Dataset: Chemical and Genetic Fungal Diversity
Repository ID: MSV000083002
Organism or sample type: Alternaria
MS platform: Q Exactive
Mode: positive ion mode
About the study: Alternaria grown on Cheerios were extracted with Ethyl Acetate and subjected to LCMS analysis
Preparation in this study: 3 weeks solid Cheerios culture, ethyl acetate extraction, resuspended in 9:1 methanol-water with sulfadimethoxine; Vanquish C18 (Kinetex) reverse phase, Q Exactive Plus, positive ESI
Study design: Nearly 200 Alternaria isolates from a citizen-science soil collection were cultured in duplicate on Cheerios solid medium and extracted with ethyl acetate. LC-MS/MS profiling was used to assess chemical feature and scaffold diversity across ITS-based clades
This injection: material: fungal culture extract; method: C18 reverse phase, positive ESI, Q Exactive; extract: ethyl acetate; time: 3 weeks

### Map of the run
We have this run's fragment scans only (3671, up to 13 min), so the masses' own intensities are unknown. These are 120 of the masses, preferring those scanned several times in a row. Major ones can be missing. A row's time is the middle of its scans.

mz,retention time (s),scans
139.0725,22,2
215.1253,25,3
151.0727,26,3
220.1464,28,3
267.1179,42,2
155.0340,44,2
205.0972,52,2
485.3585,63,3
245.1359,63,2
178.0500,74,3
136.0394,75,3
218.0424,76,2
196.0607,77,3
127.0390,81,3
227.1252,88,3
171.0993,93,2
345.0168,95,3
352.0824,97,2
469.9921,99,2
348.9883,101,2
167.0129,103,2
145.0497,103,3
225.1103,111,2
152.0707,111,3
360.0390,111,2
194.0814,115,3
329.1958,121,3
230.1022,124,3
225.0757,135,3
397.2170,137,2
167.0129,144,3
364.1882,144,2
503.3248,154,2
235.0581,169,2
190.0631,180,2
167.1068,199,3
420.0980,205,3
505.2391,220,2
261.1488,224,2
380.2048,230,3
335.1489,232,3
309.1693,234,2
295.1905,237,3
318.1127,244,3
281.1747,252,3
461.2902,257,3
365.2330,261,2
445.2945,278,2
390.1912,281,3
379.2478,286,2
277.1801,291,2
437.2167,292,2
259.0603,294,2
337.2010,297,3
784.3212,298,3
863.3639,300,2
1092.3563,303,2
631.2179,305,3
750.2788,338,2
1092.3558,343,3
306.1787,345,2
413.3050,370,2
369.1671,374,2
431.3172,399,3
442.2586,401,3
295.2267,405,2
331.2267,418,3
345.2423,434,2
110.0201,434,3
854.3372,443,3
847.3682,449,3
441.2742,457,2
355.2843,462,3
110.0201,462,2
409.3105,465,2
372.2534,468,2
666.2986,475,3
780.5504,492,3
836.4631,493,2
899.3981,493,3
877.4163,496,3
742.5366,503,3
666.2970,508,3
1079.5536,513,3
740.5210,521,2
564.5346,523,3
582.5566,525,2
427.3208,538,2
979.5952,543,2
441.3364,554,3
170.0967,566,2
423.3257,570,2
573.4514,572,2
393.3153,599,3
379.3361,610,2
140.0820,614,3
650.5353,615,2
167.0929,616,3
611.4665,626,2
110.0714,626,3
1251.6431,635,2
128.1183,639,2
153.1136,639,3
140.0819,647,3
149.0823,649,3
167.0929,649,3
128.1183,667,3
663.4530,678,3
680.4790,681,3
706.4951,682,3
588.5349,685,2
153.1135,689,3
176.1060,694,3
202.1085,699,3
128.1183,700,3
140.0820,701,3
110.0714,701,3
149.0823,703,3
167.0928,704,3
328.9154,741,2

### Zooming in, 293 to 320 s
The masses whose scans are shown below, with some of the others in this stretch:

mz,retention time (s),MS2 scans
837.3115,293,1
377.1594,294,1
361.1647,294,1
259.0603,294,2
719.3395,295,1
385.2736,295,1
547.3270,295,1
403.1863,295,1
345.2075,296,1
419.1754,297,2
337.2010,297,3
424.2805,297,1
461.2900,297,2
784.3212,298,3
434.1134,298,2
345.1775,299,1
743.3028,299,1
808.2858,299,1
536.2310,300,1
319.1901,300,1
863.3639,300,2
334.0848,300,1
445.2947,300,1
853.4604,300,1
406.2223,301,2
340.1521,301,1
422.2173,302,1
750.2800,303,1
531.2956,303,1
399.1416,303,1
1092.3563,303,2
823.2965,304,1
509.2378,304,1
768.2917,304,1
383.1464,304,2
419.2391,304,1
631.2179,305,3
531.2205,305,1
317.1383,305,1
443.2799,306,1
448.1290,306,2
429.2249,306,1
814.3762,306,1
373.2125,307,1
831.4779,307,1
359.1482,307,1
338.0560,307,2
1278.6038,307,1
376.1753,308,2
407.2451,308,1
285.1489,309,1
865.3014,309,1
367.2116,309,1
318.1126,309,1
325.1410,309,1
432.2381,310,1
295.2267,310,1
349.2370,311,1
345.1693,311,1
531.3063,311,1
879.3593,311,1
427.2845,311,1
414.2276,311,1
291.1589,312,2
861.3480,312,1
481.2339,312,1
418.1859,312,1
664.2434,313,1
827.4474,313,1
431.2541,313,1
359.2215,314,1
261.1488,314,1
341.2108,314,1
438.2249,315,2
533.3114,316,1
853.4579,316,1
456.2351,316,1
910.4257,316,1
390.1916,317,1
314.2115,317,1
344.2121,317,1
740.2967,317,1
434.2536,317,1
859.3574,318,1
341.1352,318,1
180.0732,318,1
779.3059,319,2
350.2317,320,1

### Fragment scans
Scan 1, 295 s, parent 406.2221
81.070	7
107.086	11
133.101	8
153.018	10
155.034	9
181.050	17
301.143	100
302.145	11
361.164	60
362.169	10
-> Ion formula probably C22H32NO6+. Estimated probability 0.79.
Peaks:
- 81.070 C6H9+
- 107.086 C8H11+
- 133.101 C10H13+
- 153.018 C7H5O4+
- 155.034 C7H7O4+
- 181.050 C9H9O4+
- 301.143 C18H21O4+
- 361.164 C20H25O6+ (loss of C2H7N)

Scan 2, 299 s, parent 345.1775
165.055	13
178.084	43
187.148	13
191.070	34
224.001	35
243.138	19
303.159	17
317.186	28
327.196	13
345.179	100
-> Ion formula probably C17H26N2NaO4+. This ion alone may not settle the call. Estimated probability 0.78.
Peaks:
- 165.055 C9H9O3+
- 178.084 C8H13NNaO2+
- 187.148 C14H19+
- 191.070 C11H11O3+
- 243.138 C16H19O2+
- 345.179 C17H26N2NaO4+ precursor

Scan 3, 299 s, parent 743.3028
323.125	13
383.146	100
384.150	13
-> Ion formula probably C40H48NaO12+. Estimated probability 0.79.
Peaks:
- 323.125 C18H20NaO4+
- 383.146 C20H24NaO6+

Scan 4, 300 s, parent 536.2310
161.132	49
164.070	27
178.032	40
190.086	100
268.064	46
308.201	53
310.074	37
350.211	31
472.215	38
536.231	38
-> Ion formula probably C27H38NO8S+. Estimated probability 0.77.
Peaks:
- 161.132 C12H17+
- 164.070 C9H10NO2+
- 178.032 C9H8NOS+
- 190.086 C11H12NO2+
- 268.064 C12H14NO4S+
- 308.201 C21H26NO+
- 310.074 C14H16NO5S+
- 350.211 C23H28NO2+
- 472.215 C26H34NO5S+ (loss of CH2O2 + H2O)
- 536.231 C27H38NO8S+ precursor

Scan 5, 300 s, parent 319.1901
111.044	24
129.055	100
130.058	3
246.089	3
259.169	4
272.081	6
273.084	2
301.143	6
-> Ion formula C19H27O4+; adduct and structure open. Estimated probability 0.97.
Peaks:
- 111.044 C6H7O2+
- 129.055 C6H9O3+

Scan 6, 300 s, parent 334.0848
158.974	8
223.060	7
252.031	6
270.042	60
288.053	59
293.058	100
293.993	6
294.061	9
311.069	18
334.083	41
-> No annotation.

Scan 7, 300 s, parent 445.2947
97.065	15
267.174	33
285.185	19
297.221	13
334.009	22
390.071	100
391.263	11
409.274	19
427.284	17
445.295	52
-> Ion C27H41O5+, likely [M+H]+ of C27H40O5; structure open.

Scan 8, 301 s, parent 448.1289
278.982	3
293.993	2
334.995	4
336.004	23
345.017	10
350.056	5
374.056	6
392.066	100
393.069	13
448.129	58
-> Likely metal adduct ion. Estimated probability 0.50.

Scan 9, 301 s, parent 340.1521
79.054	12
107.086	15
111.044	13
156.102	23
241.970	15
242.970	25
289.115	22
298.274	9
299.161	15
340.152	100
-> Ion formula C18H23NNaO4+; adduct and structure open. This ion alone may not settle the call.

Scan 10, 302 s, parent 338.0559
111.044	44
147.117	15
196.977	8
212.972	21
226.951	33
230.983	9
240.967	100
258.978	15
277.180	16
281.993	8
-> Likely inorganic or metal-containing ion. This scan alone may not settle the call. Estimated probability 0.78.

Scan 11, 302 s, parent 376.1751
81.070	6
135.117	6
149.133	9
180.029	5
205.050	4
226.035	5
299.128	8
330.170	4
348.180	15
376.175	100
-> Ion C20H26NO6+, likely [M+H]+ of C20H25NO6; structure open. Estimated probability 0.97.
Peaks:
- 81.070 C6H9+
- 135.117 C10H15+
- 149.133 C11H17+
- 180.029 C8H6NO4+
- 205.050 C11H9O4+
- 226.035 C9H8NO6+
- 299.128 C18H19O4+ (loss of C2H7NO2)
- 330.170 C19H24NO4+ (loss of CH2O2)
- 348.180 C19H26NO5+ (loss of CO)
- 376.175 C20H26NO6+ precursor

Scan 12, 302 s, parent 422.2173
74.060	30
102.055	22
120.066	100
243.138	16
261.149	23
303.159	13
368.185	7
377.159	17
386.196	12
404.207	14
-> Ion C22H32NO7+, likely [M+H]+ of C22H31NO7; structure open. Estimated probability 0.88. Likely class: Carboxylic acids and derivatives.
Peaks:
- 74.060 C3H8NO+
- 102.055 C4H8NO2+
- 120.066 C4H10NO3+
- 243.138 C16H19O2+
- 261.149 C16H21O3+
- 303.159 C18H23O4+
- 368.185 C22H26NO4+ (loss of 3 H2O)
- 377.159 C20H25O7+ (loss of C2H7N)
- 386.196 C22H28NO5+ (loss of 2 H2O)
- 404.207 C22H30NO6+ (loss of H2O)

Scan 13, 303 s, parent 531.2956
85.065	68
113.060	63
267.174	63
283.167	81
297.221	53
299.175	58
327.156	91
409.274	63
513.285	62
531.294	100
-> Ion formula C30H43O8+; adduct and structure open. Estimated probability 0.98.
Peaks:
- 85.065 C5H9O+
- 113.060 C6H9O2+
- 267.174 C19H23O+
- 297.221 C21H29O+
- 409.274 C27H37O3+
- 513.285 C30H41O7+ (loss of H2O)
- 531.294 C30H43O8+ precursor

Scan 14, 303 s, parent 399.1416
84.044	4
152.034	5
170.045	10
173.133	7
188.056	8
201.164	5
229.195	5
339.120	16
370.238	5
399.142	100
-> Ion C20H24NaO7+, likely [M+Na]+ of C20H24O7; structure open. Estimated probability 0.97.
Peaks:
- 173.133 C13H17+
- 201.164 C15H21+
- 339.120 C18H20NaO5+ (loss of C2H4O2)
- 399.142 C20H24NaO7+ precursor

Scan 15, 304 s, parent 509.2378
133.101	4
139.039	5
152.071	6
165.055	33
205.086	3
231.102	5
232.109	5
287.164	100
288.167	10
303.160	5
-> Ion formula probably C26H37O10+. Estimated probability 0.79.
Peaks:
- 139.039 C7H7O3+
- 165.055 C9H9O3+
- 231.102 C14H15O3+
- 287.164 C18H23O3+
- 303.160 C18H23O4+

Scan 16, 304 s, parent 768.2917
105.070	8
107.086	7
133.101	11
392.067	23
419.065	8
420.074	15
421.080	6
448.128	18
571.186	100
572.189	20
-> Low-mass fragments fit 133.101 C10H13+, 107.086 C8H11+, 105.070 C8H9+.

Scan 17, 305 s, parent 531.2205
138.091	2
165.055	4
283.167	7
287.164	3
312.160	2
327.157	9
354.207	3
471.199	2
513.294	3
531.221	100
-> Neutral losses: C2H4O2 to 471.199. Low-mass fragments fit 138.091 C8H12NO+.

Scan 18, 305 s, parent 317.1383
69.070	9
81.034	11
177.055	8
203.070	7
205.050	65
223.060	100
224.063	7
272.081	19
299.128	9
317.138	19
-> Ion formula C18H21O5+; adduct and structure open. Estimated probability 0.98.
Peaks:
- 69.070 C5H9+
- 81.034 C5H5O+
- 177.055 C10H9O3+
- 203.070 C12H11O3+
- 205.050 C11H9O4+
- 223.060 C11H11O5+ (loss of C7H10)
- 299.128 C18H19O4+ (loss of H2O)
- 317.138 C18H21O5+ precursor

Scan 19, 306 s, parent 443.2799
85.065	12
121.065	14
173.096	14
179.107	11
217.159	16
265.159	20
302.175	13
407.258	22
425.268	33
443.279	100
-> Ion formula C27H39O5+; adduct and structure open. Estimated probability 1.00.
Peaks:
- 85.065 C5H9O+
- 121.065 C8H9O+
- 173.096 C12H13O+
- 179.107 C11H15O2+
- 217.159 C15H21O+
- 265.159 C19H21O+
- 407.258 C27H35O3+ (loss of 2 H2O)
- 425.268 C27H37O4+ (loss of H2O)
- 443.279 C27H39O5+ precursor

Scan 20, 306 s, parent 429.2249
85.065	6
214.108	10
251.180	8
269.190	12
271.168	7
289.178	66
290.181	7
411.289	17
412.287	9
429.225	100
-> Ion C23H34NaO6+, likely [M+Na]+ of C23H34O6; structure open. Estimated probability 0.90.
Peaks:
- 85.065 C5H9O+
- 251.180 C19H23+
- 269.190 C19H25O+
- 271.168 C16H24NaO2+
- 289.178 C16H26NaO3+
- 429.225 C23H34NaO6+ precursor

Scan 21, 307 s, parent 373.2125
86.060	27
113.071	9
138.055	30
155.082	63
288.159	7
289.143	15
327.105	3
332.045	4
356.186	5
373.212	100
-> Ion formula probably C21H29N2O4+. Estimated probability 0.67.
Peaks:
- 86.060 C4H8NO+
- 113.071 C5H9N2O+
- 138.055 C7H8NO2+
- 155.082 C7H11N2O2+
- 288.159 C17H22NO3+ (loss of C4H7NO)
- 289.143 C17H21O4+ (loss of C4H8N2)
- 356.186 C21H26NO4+ (loss of NH3)
- 373.212 C21H29N2O4+ precursor

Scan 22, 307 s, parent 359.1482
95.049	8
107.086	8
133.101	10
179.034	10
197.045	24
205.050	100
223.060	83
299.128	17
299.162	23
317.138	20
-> Comes out with scan 11, and the two masses fit one molecule, C20H25NO6, as [M+H]+ there and [M+H-NH3]+ here. The ion is then C20H23O6+.
Peaks:
- 95.049 C6H7O+
- 107.086 C8H11+
- 133.101 C10H13+
- 179.034 C9H7O4+
- 197.045 C9H9O5+
- 205.050 C11H9O4+
- 223.060 C11H11O5+
- 299.128 C18H19O4+ (loss of C2H4O2)
- 317.138 C18H21O5+ (loss of C2H2O)

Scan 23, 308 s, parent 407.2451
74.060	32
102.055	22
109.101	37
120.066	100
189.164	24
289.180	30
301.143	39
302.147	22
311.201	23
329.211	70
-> Low-mass fragments fit 120.066 C4H10NO3+, 109.101 C8H13+, 102.055 C4H8NO2+, 74.060 C3H8NO+.

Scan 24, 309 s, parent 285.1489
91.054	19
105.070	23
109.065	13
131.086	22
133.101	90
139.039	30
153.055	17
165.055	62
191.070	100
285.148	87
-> Ion formula C18H21O3+; adduct and structure open. Estimated probability 0.99.
Peaks:
- 91.054 C7H7+
- 105.070 C8H9+
- 109.065 C7H9O+
- 131.086 C10H11+
- 133.101 C10H13+
- 139.039 C7H7O3+
- 153.055 C8H9O3+
- 165.055 C9H9O3+
- 191.070 C11H11O3+ (loss of C7H10)
- 285.148 C18H21O3+ precursor

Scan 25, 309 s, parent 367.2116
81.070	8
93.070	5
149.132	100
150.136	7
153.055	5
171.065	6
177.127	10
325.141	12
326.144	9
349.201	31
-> Ion formula C20H31O6+; adduct and structure open. Estimated probability 0.99.
Peaks:
- 81.070 C6H9+
- 93.070 C7H9+
- 149.132 C11H17+
- 153.055 C8H9O3+
- 171.065 C8H11O4+
- 177.127 C12H17O+
- 349.201 C20H29O5+ (loss of H2O)

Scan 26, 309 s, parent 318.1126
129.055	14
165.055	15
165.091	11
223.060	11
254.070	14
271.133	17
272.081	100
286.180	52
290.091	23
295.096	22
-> Low-mass fragments fit 165.091 C10H13O2+, 129.055 C6H9O3+.

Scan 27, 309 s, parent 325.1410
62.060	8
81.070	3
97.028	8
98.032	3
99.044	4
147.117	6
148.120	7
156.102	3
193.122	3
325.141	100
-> Low-mass fragments fit 156.102 C8H14NO2+, 147.117 C11H15+, 99.044 C5H7O2+, 97.028 C5H5O2+, 81.070 C6H9+, 62.060 C2H8NO+.

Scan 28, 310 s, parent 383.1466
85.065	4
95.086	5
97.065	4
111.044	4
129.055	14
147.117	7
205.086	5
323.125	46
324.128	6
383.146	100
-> Ion C20H24NaO6+, likely [M+Na]+ of C20H24O6; structure open. Estimated probability 0.80.
Peaks:
- 85.065 C5H9O+
- 95.086 C7H11+
- 97.065 C6H9O+
- 111.044 C6H7O2+
- 129.055 C6H9O3+
- 147.117 C11H15+
- 205.086 C12H13O3+
- 323.125 C18H20NaO4+ (loss of C2H4O2)
- 383.146 C20H24NaO6+ precursor

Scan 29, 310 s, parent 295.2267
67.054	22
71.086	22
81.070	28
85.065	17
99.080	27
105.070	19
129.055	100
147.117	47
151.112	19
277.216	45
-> Ion C18H31O3+, likely [M+H]+ of C18H30O3; structure open. Estimated probability 0.89.
Peaks:
- 67.054 C5H7+
- 71.086 C5H11+
- 81.070 C6H9+
- 85.065 C5H9O+
- 99.080 C6H11O+
- 105.070 C8H9+
- 129.055 C6H9O3+
- 147.117 C11H15+
- 151.112 C10H15O+
- 277.216 C18H29O2+ (loss of H2O)

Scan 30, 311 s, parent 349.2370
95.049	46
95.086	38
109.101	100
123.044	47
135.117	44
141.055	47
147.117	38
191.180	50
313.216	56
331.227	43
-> Ion C21H33O4+, likely [M+H]+ of C21H32O4; structure open. Estimated probability 0.92. Likely class: Prenol lipids.
Peaks:
- 95.049 C6H7O+
- 95.086 C7H11+
- 109.101 C8H13+
- 123.044 C7H7O2+
- 135.117 C10H15+
- 141.055 C7H9O3+
- 147.117 C11H15+
- 191.180 C14H23+
- 313.216 C21H29O2+ (loss of 2 H2O)
- 331.227 C21H31O3+ (loss of H2O)

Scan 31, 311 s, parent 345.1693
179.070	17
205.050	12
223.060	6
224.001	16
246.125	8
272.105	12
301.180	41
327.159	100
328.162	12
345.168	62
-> Ion formula C20H25O5+; adduct and structure open. Estimated probability 1.00.
Peaks:
- 179.070 C10H11O3+
- 205.050 C11H9O4+
- 223.060 C11H11O5+
- 272.105 C16H16O4+•
- 301.180 C19H25O3+ (loss of CO2)
- 327.159 C20H23O4+ (loss of H2O)
- 345.168 C20H25O5+ precursor

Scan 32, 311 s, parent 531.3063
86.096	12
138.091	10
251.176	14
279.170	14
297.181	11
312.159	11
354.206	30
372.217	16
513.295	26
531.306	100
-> Ion C29H43N2O7+, likely [M+H]+ of C29H42N2O7; structure open. Estimated probability 0.87.
Peaks:
- 86.096 C5H12N+
- 138.091 C8H12NO+
- 251.176 C14H23N2O2+
- 279.170 C15H23N2O3+
- 297.181 C15H25N2O4+
- 312.159 C19H22NO3+
- 354.206 C22H28NO3+
- 372.217 C22H30NO4+
- 513.295 C29H41N2O6+ (loss of H2O)
- 531.306 C29H43N2O7+ precursor

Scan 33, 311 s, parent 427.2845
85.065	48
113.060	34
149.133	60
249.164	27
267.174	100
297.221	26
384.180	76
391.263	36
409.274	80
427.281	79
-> Neutral losses: H2O to 409.274, 2 H2O to 391.263. Low-mass fragments fit 149.133 C11H17+, 113.060 C6H9O2+, 85.065 C5H9O+.

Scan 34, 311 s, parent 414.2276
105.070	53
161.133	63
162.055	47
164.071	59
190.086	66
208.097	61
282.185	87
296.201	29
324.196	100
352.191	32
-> Ion formula C24H32NO5+; adduct and structure open. Estimated probability 0.99.
Peaks:
- 105.070 C8H9+
- 161.133 C12H17+
- 162.055 C9H8NO2+
- 164.071 C9H10NO2+
- 190.086 C11H12NO2+
- 208.097 C11H14NO3+
- 282.185 C19H24NO+
- 296.201 C20H26NO+
- 324.196 C21H26NO2+ (loss of C3H6O3)
- 352.191 C22H26NO3+ (loss of C2H6O2)

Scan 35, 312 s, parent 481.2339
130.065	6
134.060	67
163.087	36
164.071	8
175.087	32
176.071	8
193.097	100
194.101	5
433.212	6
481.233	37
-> Ion formula C27H33N2O6+; adduct and structure open. Estimated probability 0.94.
Peaks:
- 130.065 C9H8N+
- 134.060 C8H8NO+
- 163.087 C9H11N2O+
- 164.071 C9H10NO2+
- 175.087 C10H11N2O+
- 176.071 C10H10NO2+
- 193.097 C10H13N2O2+
- 433.212 C26H29N2O4+ (loss of CH4O2)
- 481.233 C27H33N2O6+ precursor

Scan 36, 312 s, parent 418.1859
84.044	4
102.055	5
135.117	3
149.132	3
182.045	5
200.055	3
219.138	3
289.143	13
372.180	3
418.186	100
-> Ion C22H28NO7+, likely [M+H]+ of C22H27NO7; structure open. Estimated probability 0.87.
Peaks:
- 84.044 C4H6NO+
- 102.055 C4H8NO2+
- 135.117 C10H15+
- 149.132 C11H17+
- 182.045 C8H8NO4+
- 200.055 C8H10NO5+
- 219.138 C14H19O2+
- 289.143 C17H21O4+
- 372.180 C21H26NO5+ (loss of CH2O2)
- 418.186 C22H28NO7+ precursor

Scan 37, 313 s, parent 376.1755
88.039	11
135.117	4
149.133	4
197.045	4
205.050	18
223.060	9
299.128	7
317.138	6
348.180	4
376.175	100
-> Ion C20H26NO6+, likely [M+H]+ of C20H25NO6; structure open. Estimated probability 0.80.
Peaks:
- 88.039 C3H6NO2+
- 135.117 C10H15+
- 149.133 C11H17+
- 197.045 C9H9O5+
- 205.050 C11H9O4+
- 223.060 C11H11O5+
- 299.128 C18H19O4+ (loss of C2H7NO2)
- 317.138 C18H21O5+ (loss of C2H5NO)
- 348.180 C19H26NO5+ (loss of CO)
- 376.175 C20H26NO6+ precursor

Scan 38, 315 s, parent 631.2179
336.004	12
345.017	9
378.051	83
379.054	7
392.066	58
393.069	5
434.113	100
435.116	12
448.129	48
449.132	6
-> Unassigned.

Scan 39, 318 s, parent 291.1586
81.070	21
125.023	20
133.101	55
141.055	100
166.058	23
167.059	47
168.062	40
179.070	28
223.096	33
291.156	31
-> Ion formula C17H23O4+; adduct and structure open. Estimated probability 1.00.
Peaks:
- 81.070 C6H9+
- 125.023 C6H5O3+
- 133.101 C10H13+
- 141.055 C7H9O3+
- 179.070 C10H11O3+
- 223.096 C12H15O4+ (loss of C5H8)
- 291.156 C17H23O4+ precursor

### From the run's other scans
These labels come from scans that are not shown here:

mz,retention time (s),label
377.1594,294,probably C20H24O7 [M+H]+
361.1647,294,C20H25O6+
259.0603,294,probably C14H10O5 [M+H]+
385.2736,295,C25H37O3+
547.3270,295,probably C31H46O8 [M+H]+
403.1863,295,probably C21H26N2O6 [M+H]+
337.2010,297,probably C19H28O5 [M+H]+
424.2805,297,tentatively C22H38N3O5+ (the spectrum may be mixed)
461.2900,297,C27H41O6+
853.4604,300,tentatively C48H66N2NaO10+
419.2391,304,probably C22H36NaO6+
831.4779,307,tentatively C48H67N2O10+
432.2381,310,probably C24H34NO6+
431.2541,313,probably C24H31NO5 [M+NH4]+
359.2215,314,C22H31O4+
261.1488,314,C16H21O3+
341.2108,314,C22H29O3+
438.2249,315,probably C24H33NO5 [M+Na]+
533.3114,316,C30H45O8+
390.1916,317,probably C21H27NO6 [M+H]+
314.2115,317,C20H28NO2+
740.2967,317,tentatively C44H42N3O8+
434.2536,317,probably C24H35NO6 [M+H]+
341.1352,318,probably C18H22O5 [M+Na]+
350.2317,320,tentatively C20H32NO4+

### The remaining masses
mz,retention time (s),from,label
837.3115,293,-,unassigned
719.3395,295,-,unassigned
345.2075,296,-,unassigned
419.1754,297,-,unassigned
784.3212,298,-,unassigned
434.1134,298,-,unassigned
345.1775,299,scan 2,tentatively C17H26N2NaO4+
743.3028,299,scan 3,tentatively C40H48NaO12+
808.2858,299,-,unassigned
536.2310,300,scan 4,tentatively C27H38NO8S+
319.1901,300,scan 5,C19H27O4+
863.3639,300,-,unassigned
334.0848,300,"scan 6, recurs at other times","unassigned (perhaps background, or a peak's tail)"
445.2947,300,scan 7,probably C27H40O5 [M+H]+
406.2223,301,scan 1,tentatively C22H32NO6+
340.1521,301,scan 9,probably C18H23NNaO4+
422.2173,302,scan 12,probably C22H31NO7 [M+H]+
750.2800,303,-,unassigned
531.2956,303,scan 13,C30H43O8+
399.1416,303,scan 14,probably C20H24O7 [M+Na]+
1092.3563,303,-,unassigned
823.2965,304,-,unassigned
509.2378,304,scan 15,tentatively C26H37O10+
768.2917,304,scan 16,unassigned
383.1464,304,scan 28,probably C20H24O6 [M+Na]+
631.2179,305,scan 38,unassigned
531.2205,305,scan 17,unassigned
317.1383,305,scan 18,C18H21O5+
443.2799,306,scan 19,C27H39O5+
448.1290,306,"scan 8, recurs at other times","probably a metal adduct ion (perhaps background, or a peak's tail)"
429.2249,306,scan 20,probably C23H34O6 [M+Na]+
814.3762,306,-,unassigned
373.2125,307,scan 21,tentatively C21H29N2O4+
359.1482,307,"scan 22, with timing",probably [M+H-NH3]+ of the molecule that gives 376.1753 (C20H25NO6)
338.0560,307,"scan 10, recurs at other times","probably an inorganic or metal-containing ion (perhaps background, or a peak's tail)"
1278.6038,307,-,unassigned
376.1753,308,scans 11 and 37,probably C20H25NO6 [M+H]+
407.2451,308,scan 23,unassigned
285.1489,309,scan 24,C18H21O3+
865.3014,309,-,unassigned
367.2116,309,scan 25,C20H31O6+
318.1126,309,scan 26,unassigned
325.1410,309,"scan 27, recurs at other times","unassigned (perhaps background, or a peak's tail)"
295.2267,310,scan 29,probably C18H30O3 [M+H]+
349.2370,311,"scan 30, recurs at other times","probably C21H32O4 [M+H]+ (perhaps background, or a peak's tail)"
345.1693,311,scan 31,C20H25O5+
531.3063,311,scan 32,probably C29H42N2O7 [M+H]+
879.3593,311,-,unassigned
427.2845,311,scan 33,unassigned
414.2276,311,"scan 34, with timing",probably [M+H]+ of the molecule that gives 431.2541 (C24H31NO5)
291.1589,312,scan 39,C17H23O4+
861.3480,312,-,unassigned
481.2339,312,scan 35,C27H33N2O6+
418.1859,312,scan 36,probably C22H27NO7 [M+H]+
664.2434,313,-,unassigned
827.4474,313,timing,probably [2M+H]+ of the molecule that gives 431.2541 (C24H31NO5)
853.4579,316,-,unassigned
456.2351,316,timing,probably [M+Na]+ of the molecule that gives 434.2536 (C24H35NO6)
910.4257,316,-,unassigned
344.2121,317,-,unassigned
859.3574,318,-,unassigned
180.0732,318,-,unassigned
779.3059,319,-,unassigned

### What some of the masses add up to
- At 308 s, 2 masses probably come from one molecule, C20H25NO6: 376.1753 [M+H]+ and 359.1482 [M+H-NH3]+.
- At 313 s, 3 masses probably come from one molecule, C24H31NO5: 431.2541 [M+NH4]+, 414.2276 [M+H]+ and 827.4474 [2M+H]+.
- At 317 s, 2 masses probably come from one molecule, C24H35NO6: 434.2536 [M+H]+ and 456.2351 [M+Na]+.